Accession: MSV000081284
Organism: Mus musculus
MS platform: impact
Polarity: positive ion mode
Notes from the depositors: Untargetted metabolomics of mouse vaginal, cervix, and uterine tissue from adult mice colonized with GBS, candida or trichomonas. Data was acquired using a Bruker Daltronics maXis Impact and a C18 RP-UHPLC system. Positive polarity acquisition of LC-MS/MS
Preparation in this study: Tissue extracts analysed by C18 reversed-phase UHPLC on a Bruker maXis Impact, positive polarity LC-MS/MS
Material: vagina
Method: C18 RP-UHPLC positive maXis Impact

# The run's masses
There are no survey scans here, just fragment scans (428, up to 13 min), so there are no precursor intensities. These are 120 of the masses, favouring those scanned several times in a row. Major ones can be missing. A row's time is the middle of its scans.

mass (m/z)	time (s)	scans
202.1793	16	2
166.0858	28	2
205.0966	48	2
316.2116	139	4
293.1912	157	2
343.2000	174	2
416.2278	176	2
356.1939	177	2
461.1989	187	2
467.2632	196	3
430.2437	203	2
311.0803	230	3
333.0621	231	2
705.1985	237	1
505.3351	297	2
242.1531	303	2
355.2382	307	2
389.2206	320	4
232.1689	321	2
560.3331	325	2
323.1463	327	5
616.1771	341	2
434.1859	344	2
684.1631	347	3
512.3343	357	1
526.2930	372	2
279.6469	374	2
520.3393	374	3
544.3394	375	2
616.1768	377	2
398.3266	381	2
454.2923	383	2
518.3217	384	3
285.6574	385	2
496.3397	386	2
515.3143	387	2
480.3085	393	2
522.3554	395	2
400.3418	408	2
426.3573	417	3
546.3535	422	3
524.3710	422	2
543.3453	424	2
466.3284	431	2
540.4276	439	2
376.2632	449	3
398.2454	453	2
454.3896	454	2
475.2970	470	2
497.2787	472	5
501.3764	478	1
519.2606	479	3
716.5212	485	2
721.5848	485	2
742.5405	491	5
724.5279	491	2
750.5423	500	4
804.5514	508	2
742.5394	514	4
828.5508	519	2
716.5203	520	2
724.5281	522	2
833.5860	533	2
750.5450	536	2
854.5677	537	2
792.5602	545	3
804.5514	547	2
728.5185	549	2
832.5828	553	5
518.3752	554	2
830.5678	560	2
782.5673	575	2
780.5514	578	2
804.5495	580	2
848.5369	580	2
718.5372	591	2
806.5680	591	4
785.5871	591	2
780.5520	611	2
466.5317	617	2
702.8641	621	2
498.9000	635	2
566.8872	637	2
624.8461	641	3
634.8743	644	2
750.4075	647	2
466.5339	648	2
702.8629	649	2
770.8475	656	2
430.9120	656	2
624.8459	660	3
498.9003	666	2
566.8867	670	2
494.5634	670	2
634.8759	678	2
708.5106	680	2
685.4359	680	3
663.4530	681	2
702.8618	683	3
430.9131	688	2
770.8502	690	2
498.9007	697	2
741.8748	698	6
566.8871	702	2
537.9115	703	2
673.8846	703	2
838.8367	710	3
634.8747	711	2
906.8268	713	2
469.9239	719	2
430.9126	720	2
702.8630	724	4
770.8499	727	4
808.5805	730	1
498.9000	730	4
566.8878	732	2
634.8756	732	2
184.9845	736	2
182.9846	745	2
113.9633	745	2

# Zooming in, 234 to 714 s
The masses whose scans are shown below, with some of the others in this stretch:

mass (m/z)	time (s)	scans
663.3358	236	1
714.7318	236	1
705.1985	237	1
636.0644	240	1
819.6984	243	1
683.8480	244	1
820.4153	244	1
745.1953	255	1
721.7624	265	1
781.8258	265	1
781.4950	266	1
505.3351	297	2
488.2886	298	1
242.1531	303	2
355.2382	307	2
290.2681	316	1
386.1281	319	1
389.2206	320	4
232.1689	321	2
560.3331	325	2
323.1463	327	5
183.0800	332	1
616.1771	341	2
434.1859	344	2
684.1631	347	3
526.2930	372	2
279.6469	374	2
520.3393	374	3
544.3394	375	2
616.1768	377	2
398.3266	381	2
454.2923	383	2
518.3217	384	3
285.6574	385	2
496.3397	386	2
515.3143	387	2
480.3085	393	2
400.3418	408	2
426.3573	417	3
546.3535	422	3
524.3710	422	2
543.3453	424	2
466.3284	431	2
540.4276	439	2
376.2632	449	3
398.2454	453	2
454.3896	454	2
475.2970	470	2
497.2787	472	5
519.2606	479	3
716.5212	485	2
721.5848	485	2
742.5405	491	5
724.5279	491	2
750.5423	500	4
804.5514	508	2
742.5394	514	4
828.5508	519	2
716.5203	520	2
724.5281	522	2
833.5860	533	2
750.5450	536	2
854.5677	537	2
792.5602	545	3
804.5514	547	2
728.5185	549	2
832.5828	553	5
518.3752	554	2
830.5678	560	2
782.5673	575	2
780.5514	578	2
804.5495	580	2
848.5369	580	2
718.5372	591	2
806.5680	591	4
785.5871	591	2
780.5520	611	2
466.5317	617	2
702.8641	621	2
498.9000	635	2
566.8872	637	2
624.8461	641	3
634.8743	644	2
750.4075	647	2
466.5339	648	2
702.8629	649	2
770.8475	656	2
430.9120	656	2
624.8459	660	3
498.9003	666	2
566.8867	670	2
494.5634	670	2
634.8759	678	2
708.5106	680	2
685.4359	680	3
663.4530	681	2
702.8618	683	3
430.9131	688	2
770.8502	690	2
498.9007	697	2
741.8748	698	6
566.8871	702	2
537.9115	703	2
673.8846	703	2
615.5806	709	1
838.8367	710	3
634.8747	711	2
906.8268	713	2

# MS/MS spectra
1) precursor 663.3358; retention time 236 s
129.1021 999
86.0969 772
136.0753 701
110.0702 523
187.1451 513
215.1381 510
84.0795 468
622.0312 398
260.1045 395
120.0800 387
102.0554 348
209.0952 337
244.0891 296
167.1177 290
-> Best ion formula, uncertain: C34H48N4NaO8+. Another ion of the same compound would help confirm this.
Peak assignments: m/z 86.0969 C5H12N+; m/z 102.0554 C4H8NO2+; m/z 120.0800 C8H10N+; m/z 129.1021 C6H13N2O+; m/z 136.0753 C8H10NO+; m/z 167.1177 C9H15N2O+; m/z 209.0952 C15H13O+; m/z 215.1381 C10H19N2O3+; m/z 244.0891 C7H15N3NaO5+; m/z 260.1045 C16H15NNaO+

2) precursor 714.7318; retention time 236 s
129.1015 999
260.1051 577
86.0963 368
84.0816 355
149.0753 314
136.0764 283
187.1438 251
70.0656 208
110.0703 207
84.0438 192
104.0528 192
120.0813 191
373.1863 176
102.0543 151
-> Low-mass fragments fit 102.0543 C4H8NO2+, 86.0963 C5H12N+, 84.0438 C4H6NO+, 70.0656 C4H8N+.

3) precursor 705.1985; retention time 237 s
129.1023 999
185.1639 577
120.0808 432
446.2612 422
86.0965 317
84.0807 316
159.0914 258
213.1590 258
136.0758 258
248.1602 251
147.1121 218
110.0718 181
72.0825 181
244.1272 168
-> Low-mass fragments fit 159.0914 C10H11N2+, 147.1121 C6H15N2O2+, 136.0758 C8H10NO+, 129.1023 C6H13N2O+, 120.0808 C8H10N+, 86.0965 C5H12N+, 84.0807 C5H10N+.

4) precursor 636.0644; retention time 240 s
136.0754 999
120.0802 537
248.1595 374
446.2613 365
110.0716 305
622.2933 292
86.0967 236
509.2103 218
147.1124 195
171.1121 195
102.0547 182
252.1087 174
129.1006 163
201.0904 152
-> Low-mass fragments fit 171.1121 C8H15N2O2+, 147.1124 C6H15N2O2+, 136.0754 C8H10NO+, 120.0802 C8H10N+, 102.0547 C4H8NO2+, 86.0967 C5H12N+.

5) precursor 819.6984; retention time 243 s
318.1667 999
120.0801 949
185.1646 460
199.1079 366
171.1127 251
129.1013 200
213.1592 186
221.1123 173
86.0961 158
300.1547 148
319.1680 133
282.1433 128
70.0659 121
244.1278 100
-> Low-mass fragments fit 171.1127 C8H15N2O2+, 120.0801 C8H10N+, 86.0961 C5H12N+.

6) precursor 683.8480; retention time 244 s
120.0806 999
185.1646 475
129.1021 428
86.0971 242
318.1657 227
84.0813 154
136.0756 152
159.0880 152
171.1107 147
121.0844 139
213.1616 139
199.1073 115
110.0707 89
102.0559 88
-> Low-mass fragments fit 136.0756 C8H10NO+, 129.1021 C6H13N2O+, 120.0806 C8H10N+, 110.0707 C5H8N3+.

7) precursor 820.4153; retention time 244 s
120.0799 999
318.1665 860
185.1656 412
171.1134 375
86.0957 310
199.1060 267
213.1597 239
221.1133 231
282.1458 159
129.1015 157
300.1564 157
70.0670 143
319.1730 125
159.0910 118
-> Low-mass fragments fit 159.0910 C10H11N2+, 120.0799 C8H10N+, 86.0957 C5H12N+.

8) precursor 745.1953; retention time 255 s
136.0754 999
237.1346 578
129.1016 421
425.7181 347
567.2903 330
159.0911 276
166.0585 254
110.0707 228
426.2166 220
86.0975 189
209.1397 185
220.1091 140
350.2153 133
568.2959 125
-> Low-mass fragments fit 159.0911 C10H11N2+, 136.0754 C8H10NO+, 129.1016 C6H13N2O+, 110.0707 C5H8N3+.

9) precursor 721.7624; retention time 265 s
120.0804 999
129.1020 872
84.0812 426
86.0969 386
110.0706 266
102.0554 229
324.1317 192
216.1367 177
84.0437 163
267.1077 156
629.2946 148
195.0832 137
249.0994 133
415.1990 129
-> Low-mass fragments fit 129.1020 C6H13N2O+, 120.0804 C8H10N+, 110.0706 C5H8N3+, 84.0437 C4H6NO+.

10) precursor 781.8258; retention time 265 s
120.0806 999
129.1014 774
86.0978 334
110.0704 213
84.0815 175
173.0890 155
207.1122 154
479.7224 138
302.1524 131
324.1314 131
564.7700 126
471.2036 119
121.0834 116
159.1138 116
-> Low-mass fragments fit 120.0806 C8H10N+, 110.0704 C5H8N3+.

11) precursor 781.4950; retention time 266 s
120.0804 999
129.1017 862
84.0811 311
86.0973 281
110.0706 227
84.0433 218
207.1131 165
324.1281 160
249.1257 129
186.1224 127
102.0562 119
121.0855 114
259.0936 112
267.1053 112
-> Low-mass fragments fit 129.1017 C6H13N2O+, 120.0804 C8H10N+, 110.0706 C5H8N3+, 84.0811 C5H10N+.

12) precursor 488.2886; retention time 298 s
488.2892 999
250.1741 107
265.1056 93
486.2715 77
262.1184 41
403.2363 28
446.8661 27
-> Best ion formula, uncertain: C28H39N3NaO3+. A better scan would help confirm this.

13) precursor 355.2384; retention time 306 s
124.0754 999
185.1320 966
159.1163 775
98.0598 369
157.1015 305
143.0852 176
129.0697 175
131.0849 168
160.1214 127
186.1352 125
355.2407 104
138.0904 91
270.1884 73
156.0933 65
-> Best ion formula, uncertain: C22H31N2O2+.
Peak assignments: m/z 98.0598 C5H8NO+; m/z 124.0754 C7H10NO+; m/z 129.0697 C10H9+; m/z 131.0849 C10H11+; m/z 138.0904 C8H12NO+; m/z 143.0852 C11H11+; m/z 157.1015 C12H13+; m/z 159.1163 C12H15+; m/z 185.1320 C14H17+; m/z 355.2407 C22H31N2O2+ precursor

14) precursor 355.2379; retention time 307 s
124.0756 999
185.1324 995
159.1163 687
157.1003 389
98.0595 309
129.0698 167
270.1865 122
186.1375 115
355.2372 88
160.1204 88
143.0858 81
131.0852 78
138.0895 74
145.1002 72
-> Best ion formula, uncertain: C22H31N2O2+.
Peak assignments: m/z 98.0595 C5H8NO+; m/z 124.0756 C7H10NO+; m/z 129.0698 C10H9+; m/z 131.0852 C10H11+; m/z 143.0858 C11H11+; m/z 145.1002 C11H13+; m/z 157.1003 C12H13+; m/z 159.1163 C12H15+; m/z 185.1324 C14H17+; m/z 355.2372 C22H31N2O2+ precursor

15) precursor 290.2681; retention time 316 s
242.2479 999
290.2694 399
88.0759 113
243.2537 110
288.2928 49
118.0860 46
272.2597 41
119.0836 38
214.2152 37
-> Ion C16H36NO3+, likely [M+H]+ of C16H35NO3; structure open.
Peak assignments: m/z 88.0759 C4H10NO+; m/z 118.0860 C5H12NO2+; m/z 242.2479 C15H32NO+ (CH4O2 lost); m/z 290.2694 C16H36NO3+ precursor
Possible structures for C16H35NO3 [M+H]+ (probability): N,N-bis(2-hydroxyethyl)dodecan-1-amine oxide, CCCCCCCCCCCC[N+]([O-])(CCO)CCO: 46%; other: 54%

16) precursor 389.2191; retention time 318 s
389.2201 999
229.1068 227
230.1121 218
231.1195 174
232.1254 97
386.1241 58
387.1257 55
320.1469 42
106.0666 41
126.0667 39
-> Best ion formula, uncertain: C23H30N2NaO2+. A better scan would help confirm this.

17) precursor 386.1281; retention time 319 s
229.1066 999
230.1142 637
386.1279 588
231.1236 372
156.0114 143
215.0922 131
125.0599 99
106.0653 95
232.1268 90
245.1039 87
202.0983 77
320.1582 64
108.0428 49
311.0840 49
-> Ion C18H20N5O3S+, likely [M+H]+ of C18H19N5O3S; structure open.

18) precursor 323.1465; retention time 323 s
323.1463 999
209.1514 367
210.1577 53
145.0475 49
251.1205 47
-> Best ion formula, uncertain: C15H24NaO6+. A better scan would help confirm this.
Peak assignments: m/z 145.0475 C4H10NaO4+; m/z 209.1514 C11H22NaO2+; m/z 323.1463 C15H24NaO6+ precursor

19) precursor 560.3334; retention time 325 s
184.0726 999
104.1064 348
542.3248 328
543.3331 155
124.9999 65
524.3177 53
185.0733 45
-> Likely the lipid LPC 20:4;O (C28H50NO8P, [M+H]+).
Peak assignments: m/z 104.1064 C5H14NO+; m/z 124.9999 C2H6O4P+; m/z 184.0726 C5H15NO4P+; m/z 542.3248 C28H49NO7P+ (H2O lost)

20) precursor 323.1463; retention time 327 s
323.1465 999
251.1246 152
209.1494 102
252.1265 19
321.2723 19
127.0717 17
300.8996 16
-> Best ion formula, uncertain: C15H24NaO6+. A better scan would help confirm this.
Peak assignments: m/z 127.0717 C5H12NaO2+; m/z 251.1246 C12H20NaO4+ (C3H4O2 lost); m/z 323.1465 C15H24NaO6+ precursor

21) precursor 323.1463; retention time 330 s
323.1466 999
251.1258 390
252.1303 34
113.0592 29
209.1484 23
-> Ion C15H24NaO6+, likely [M+Na]+ of C15H24O6; structure open.

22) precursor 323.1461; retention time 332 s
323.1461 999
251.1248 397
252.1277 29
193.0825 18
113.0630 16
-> Best ion formula, uncertain: C15H24NaO6+.
Peak assignments: m/z 193.0825 C9H14NaO3+; m/z 251.1248 C12H20NaO4+ (C3H4O2 lost); m/z 323.1461 C15H24NaO6+ precursor
Possible structures for C15H24O6 [M+Na]+ (probability): 2-[2-(2-prop-2-enoyloxypropoxy)propoxy]propyl prop-2-enoate, C=CC(=O)OCC(C)OCC(C)OCC(C)OC(=O)C=C: 22%; C=CC(=O)OC(C)COCC(C)OCC(C)OC(=O)C=C: 5%; C=CC(=O)OCCOCC(C)(C)COCCOC(=O)C=C: 3%; other: 70%

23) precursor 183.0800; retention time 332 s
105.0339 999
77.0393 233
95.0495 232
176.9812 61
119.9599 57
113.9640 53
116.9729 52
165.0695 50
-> Tentatively Benzophenone, O=C(c1ccccc1)c1ccccc1 (C13H10O, [M+H]+). Likely class: Benzene and substituted derivatives.
Peak assignments: m/z 77.0393 C6H5+; m/z 95.0495 C6H7O+ (C7H4 lost); m/z 105.0339 C7H5O+ (C6H6 lost); m/z 165.0695 C13H9+ (H2O lost)
Possible structures for C13H10O [M+H]+ (probability): Benzophenone, O=C(c1ccccc1)c1ccccc1: 70%; C=C1C=CC=C1C(=O)c1ccccc1 (in silico): 3%; other: 27%

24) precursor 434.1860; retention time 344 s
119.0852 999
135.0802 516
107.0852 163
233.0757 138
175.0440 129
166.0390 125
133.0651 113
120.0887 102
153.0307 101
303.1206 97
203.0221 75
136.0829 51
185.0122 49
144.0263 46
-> Low-mass fragments fit 135.0802 C9H11O+, 119.0852 C9H11+, 107.0852 C8H11+.

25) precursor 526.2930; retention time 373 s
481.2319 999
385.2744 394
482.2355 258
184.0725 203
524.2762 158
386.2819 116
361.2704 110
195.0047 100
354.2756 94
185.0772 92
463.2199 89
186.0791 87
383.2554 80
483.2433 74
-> Composition C27H45NO7P+; not identified further. A better scan would help confirm this.
Peak assignments: m/z 184.0725 C5H15NO4P+; m/z 195.0047 C5H8O6P+; m/z 383.2554 C18H40O6P+; m/z 386.2819 C21H41NO3P+; m/z 481.2319 C25H38O7P+ (C2H7N lost)

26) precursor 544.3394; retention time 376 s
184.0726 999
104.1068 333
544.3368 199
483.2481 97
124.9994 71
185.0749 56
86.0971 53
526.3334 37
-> Likely the lipid LPC 20:4 (C28H50NO7P, [M+H]+).
Peak assignments: m/z 86.0971 C5H12N+; m/z 104.1068 C5H14NO+; m/z 124.9994 C2H6O4P+; m/z 184.0726 C5H15NO4P+; m/z 544.3368 C28H51NO7P+ precursor

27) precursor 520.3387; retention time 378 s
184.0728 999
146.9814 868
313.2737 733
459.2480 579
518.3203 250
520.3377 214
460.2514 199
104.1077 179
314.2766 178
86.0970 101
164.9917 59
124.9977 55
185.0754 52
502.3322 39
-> Composition C26H51NO7P+; not identified further. A better scan would help confirm this.

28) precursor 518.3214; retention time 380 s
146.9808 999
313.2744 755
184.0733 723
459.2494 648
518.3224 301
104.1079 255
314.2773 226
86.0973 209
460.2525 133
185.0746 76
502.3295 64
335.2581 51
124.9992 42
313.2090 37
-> Tentatively the lipid LPC 16:0 (C24H50NO7P, [M+Na]+). A better scan would help confirm this.
Peak assignments: m/z 146.9808 C2H5NaO4P+; m/z 335.2581 C21H35O3+; m/z 518.3224 C24H50NNaO7P+ precursor

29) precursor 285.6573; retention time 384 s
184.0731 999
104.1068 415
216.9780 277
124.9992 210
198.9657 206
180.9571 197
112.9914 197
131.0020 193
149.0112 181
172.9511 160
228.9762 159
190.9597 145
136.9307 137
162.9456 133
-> Reads as inorganic or metal-containing ion. A better scan would help confirm this.

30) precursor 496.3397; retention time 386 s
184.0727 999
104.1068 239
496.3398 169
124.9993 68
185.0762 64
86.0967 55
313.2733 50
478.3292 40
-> Elutes with scan 28, and together they fit one molecule, C24H50NO7P, as [M+Na]+ there and [M+H]+ here. Lipid: LPC 16:0 (C24H50NO7P, [M+H]+).
Peak assignments: m/z 86.0967 C5H12N+; m/z 104.1068 C5H14NO+; m/z 124.9993 C2H6O4P+; m/z 184.0727 C5H15NO4P+; m/z 313.2733 C19H37O3+; m/z 496.3398 C24H51NO7P+ precursor

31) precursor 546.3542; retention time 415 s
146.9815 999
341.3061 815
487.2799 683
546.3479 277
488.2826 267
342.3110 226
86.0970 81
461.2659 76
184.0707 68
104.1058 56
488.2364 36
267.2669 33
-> Likely the lipid LPC 18:0 (C26H54NO7P, [M+Na]+).
Peak assignments: m/z 86.0970 C5H12N+; m/z 104.1058 C5H14NO+; m/z 146.9815 C2H5NaO4P+; m/z 341.3061 C24H39N+•; m/z 487.2799 C23H45NaO7P+ (C3H9N lost); m/z 546.3479 C26H54NNaO7P+ precursor

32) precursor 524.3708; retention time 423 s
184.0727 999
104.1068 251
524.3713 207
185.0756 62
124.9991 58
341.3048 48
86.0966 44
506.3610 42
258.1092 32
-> Comes out with scan 31, and together they fit one molecule, C26H54NO7P, as [M+Na]+ there and [M+H]+ here. Level 3: LPC 18:0 | C26H54NO7P | [M+H]+.
Peak assignments: m/z 86.0966 C5H12N+; m/z 104.1068 C5H14NO+; m/z 124.9991 C2H6O4P+; m/z 184.0727 C5H15NO4P+; m/z 341.3048 C21H41O3+; m/z 506.3610 C26H53NO6P+ (H2O lost); m/z 524.3713 C26H55NO7P+ precursor

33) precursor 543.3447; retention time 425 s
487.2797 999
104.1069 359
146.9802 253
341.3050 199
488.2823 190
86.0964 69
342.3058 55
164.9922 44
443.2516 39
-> Low-mass fragments fit 104.1069 C5H14NO+, 86.0964 C5H12N+.

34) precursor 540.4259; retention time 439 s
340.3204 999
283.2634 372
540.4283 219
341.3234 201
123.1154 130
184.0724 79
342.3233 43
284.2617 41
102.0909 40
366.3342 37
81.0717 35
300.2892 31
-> Ion C31H58NO6+, likely [M+H]+ of C31H57NO6; structure open.
Peak assignments: m/z 102.0909 C5H12NO+; m/z 283.2634 C18H35O2+; m/z 340.3204 C21H42NO2+; m/z 540.4283 C31H58NO6+ precursor
Possible structures for C31H57NO6 [M+H]+ (probability): CCCCCCCCCCCCCCCC(=O)OCCN1C(C)(C)CC(OC(=O)CCC(=O)O)CC1(C)C (in silico): 23%; other: 77%

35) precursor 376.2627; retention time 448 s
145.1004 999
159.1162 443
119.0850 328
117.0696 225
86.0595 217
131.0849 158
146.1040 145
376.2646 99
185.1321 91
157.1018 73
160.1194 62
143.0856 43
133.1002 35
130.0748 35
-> Ion C26H34NO+, likely [M+H]+ of C26H33NO; structure open.
Peak assignments: m/z 86.0595 C4H8NO+; m/z 117.0696 C9H9+; m/z 119.0850 C9H11+; m/z 131.0849 C10H11+; m/z 143.0856 C11H11+; m/z 145.1004 C11H13+; m/z 159.1162 C12H15+; m/z 185.1321 C14H17+; m/z 376.2646 C26H34NO+ precursor

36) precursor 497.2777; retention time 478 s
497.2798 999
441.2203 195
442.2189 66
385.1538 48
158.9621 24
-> Best ion formula, uncertain: C28H43NaO4P+. Another ion of the same compound would help confirm this.

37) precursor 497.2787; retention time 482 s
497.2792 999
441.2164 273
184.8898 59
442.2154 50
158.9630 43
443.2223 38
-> Tentatively bis(2,4-ditert-butylphenyl) hydrogen phosphate, CC(C)(C)c1ccc(OP(=O)(O)Oc2ccc(C(C)(C)C)cc2C(C)(C)C)c(C(C)(C)C)c1 (C28H43O4P, [M+Na]+). Another ion of the same compound would help confirm this.
Peak assignments: m/z 441.2164 C24H35NaO4P+ (C4H8 lost); m/z 497.2792 C28H43NaO4P+ precursor

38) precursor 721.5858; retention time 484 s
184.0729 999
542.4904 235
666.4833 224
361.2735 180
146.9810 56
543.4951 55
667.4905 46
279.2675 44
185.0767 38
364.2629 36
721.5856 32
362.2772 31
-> Tentatively the lipid PC O-31:1 (C39H78NO7P, [M+NH4]+).
Peak assignments: m/z 184.0729 C5H15NO4P+; m/z 279.2675 C19H35O+; m/z 361.2735 C23H37O3+; m/z 542.4904 C36H64NO2+; m/z 721.5856 C39H82N2O7P+ precursor

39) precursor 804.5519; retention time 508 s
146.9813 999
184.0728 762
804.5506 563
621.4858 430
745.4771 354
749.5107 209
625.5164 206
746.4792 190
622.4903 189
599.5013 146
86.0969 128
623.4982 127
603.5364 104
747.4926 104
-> Tentatively the lipid PC 36:4 (C44H80NO8P, [M+Na]+).
Peak assignments: m/z 86.0969 C5H12N+; m/z 146.9813 C2H5NaO4P+; m/z 603.5364 C42H69NO+•; m/z 745.4771 C41H71NaO8P+ (C3H9N lost); m/z 747.4926 C41H73NaO8P+ (C3H7N lost); m/z 749.5107 C43H74O8P+; m/z 804.5506 C44H80NNaO8P+ precursor

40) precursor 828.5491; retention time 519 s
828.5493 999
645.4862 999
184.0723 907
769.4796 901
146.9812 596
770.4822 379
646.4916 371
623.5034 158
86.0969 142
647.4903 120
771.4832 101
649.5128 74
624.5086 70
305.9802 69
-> Best ion formula, uncertain: C46H80NNaO8P+.
Peak assignments: m/z 86.0969 C5H12N+; m/z 146.9812 C2H5NaO4P+; m/z 623.5034 C41H67O4+; m/z 828.5493 C46H80NNaO8P+ precursor

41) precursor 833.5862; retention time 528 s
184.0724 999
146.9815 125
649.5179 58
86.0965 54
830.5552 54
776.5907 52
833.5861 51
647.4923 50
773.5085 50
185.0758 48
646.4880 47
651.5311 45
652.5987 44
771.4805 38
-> Likely the lipid PC 40:7 (C48H82NO8P, [M+H]+). The selected precursor is its M+1 isotope peak.

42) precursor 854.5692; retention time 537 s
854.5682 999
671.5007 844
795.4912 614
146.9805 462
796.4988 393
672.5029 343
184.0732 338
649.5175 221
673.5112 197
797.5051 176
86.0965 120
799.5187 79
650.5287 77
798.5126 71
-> Ion C48H82NNaO8P+, likely [M+Na]+ of C48H82NO8P; structure open. Likely class: Glycerophospholipids.
Peak assignments: m/z 86.0965 C5H12N+; m/z 146.9805 C2H5NaO4P+; m/z 795.4912 C45H73NaO8P+ (C3H9N lost); m/z 796.4988 C45H74NaO8P+•; m/z 854.5682 C48H82NNaO8P+ precursor

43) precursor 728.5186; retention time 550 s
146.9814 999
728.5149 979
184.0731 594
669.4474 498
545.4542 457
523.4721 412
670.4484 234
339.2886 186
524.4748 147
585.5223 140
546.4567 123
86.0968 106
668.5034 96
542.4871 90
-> Ion C38H76NNaO8P+, likely [M+Na]+ of C38H76NO8P; structure open.
Peak assignments: m/z 86.0968 C5H12N+; m/z 146.9814 C2H5NaO4P+; m/z 339.2886 C21H39O3+; m/z 523.4721 C33H63O4+; m/z 669.4474 C35H67NaO8P+ (C3H9N lost); m/z 728.5149 C38H76NNaO8P+ precursor

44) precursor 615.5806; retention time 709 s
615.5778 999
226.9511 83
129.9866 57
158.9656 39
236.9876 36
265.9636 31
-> Reads as inorganic or metal-containing ion.

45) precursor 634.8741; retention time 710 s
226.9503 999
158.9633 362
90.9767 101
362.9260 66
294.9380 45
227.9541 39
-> Reads as salt cluster ion.

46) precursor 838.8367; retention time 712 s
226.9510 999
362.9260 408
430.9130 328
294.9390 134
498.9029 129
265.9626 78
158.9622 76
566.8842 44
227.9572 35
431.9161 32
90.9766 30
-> Reads as salt cluster ion.

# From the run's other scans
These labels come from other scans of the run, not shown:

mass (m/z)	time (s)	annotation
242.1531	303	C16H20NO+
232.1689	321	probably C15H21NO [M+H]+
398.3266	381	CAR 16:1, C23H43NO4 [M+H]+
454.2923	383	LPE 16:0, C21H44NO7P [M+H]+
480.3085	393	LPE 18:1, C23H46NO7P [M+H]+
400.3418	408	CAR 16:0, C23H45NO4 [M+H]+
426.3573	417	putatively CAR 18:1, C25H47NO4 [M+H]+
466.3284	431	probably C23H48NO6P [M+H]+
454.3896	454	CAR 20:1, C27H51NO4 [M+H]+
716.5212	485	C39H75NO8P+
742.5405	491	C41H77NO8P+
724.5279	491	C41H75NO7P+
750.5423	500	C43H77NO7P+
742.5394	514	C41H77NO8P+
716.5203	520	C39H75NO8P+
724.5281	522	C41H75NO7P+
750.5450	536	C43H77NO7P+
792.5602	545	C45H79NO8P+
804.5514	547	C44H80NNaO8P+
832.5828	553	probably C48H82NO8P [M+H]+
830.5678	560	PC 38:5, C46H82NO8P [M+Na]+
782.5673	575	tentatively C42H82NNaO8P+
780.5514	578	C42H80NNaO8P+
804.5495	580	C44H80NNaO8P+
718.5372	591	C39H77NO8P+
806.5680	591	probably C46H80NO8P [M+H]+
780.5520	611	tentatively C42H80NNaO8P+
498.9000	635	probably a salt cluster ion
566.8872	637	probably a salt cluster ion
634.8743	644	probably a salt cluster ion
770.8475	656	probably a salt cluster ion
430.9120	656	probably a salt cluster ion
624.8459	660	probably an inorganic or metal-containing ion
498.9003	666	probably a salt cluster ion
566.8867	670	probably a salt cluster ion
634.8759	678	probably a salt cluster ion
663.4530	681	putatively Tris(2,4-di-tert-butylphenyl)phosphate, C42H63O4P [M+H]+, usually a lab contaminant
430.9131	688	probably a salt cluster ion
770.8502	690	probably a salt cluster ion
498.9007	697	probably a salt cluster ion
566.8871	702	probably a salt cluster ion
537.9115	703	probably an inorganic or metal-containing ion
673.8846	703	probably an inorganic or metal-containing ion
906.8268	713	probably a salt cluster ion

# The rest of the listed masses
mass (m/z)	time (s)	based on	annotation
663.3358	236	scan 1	tentatively C34H48N4NaO8+
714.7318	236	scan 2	unknown
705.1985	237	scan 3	unknown
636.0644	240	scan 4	unknown
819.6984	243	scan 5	unknown
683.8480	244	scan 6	unknown
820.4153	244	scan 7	unknown
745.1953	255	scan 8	unknown
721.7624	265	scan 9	unknown
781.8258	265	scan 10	unknown
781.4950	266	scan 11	unknown
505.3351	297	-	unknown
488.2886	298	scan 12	tentatively C28H39N3NaO3+
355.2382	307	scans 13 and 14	tentatively C22H31N2O2+
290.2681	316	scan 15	probably C16H35NO3 [M+H]+
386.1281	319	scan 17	probably C18H19N5O3S [M+H]+
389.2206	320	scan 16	tentatively C23H30N2NaO2+
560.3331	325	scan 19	likely LPC 20:4;O, C28H50NO8P [M+H]+
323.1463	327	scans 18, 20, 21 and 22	probably C15H24O6 [M+Na]+
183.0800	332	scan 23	tentatively Benzophenone, C13H10O [M+H]+, usually a lab contaminant
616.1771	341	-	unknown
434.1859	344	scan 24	unknown
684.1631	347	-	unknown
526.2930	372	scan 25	probably C27H45NO7P+
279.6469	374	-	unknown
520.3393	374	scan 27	probably C26H51NO7P+
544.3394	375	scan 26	likely LPC 20:4, C28H50NO7P [M+H]+
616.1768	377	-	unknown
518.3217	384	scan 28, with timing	probably [M+Na]+ of the molecule that gives 496.3397 (LPC 16:0)
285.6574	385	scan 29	probably an inorganic or metal-containing ion
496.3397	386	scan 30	LPC 16:0, C24H50NO7P [M+H]+
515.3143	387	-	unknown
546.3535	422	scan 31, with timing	probably [M+Na]+ of the molecule that gives 524.3710 (LPC 18:0)
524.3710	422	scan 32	LPC 18:0, C26H54NO7P [M+H]+
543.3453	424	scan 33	unknown
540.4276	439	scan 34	probably C31H57NO6 [M+H]+
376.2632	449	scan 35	probably C26H33NO [M+H]+
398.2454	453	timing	probably [M+Na]+ of the molecule that gives 376.2632 (C26H33NO)
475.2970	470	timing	probably [M+H]+ of the molecule that gives 497.2787 (C28H43O4P), usually a lab contaminant
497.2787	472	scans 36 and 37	tentatively bis(2,4-ditert-butylphenyl) hydrogen phosphate, C28H43O4P [M+Na]+, usually a lab contaminant
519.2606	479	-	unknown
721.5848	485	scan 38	tentatively PC O-31:1, C39H78NO7P [M+NH4]+
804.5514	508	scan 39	tentatively PC 36:4, C44H80NO8P [M+Na]+
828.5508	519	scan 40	tentatively C46H80NNaO8P+
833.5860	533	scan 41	perhaps an isotope peak of C48H83NO8P+
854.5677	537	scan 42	probably C48H82NO8P [M+Na]+
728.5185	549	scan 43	probably C38H76NO8P [M+Na]+
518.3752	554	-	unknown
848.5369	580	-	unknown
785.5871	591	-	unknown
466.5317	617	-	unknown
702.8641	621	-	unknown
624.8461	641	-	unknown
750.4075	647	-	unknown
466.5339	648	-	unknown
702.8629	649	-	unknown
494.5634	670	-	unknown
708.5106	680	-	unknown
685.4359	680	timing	probably [M+Na]+ of the molecule that gives 663.4530 (putatively Tris(2,4-di-tert-butylphenyl)phosphate), usually a lab contaminant
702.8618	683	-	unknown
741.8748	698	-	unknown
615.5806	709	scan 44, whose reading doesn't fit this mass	unknown
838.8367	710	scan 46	probably a salt cluster ion
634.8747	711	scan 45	probably a salt cluster ion

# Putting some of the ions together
- At 386 s, 2 masses probably come from one molecule, LPC 16:0 (C24H50NO7P): 496.3397 [M+H]+ and 518.3217 [M+Na]+.
- At 422 s, 2 masses probably come from one molecule, LPC 18:0 (C26H54NO7P): 524.3710 [M+H]+ and 546.3535 [M+Na]+.
- At 449 s, 2 masses probably come from one molecule, C26H33NO: 376.2632 [M+H]+ and 398.2454 [M+Na]+.
- At 472 s, 2 masses probably come from one molecule, tentatively bis(2,4-ditert-butylphenyl) hydrogen phosphate (C28H43O4P), usually a lab contaminant: 497.2787 [M+Na]+ and 475.2970 [M+H]+.
- At 681 s, 2 masses probably come from one molecule, putatively Tris(2,4-di-tert-butylphenyl)phosphate (C42H63O4P), usually a lab contaminant: 663.4530 [M+H]+ and 685.4359 [M+Na]+.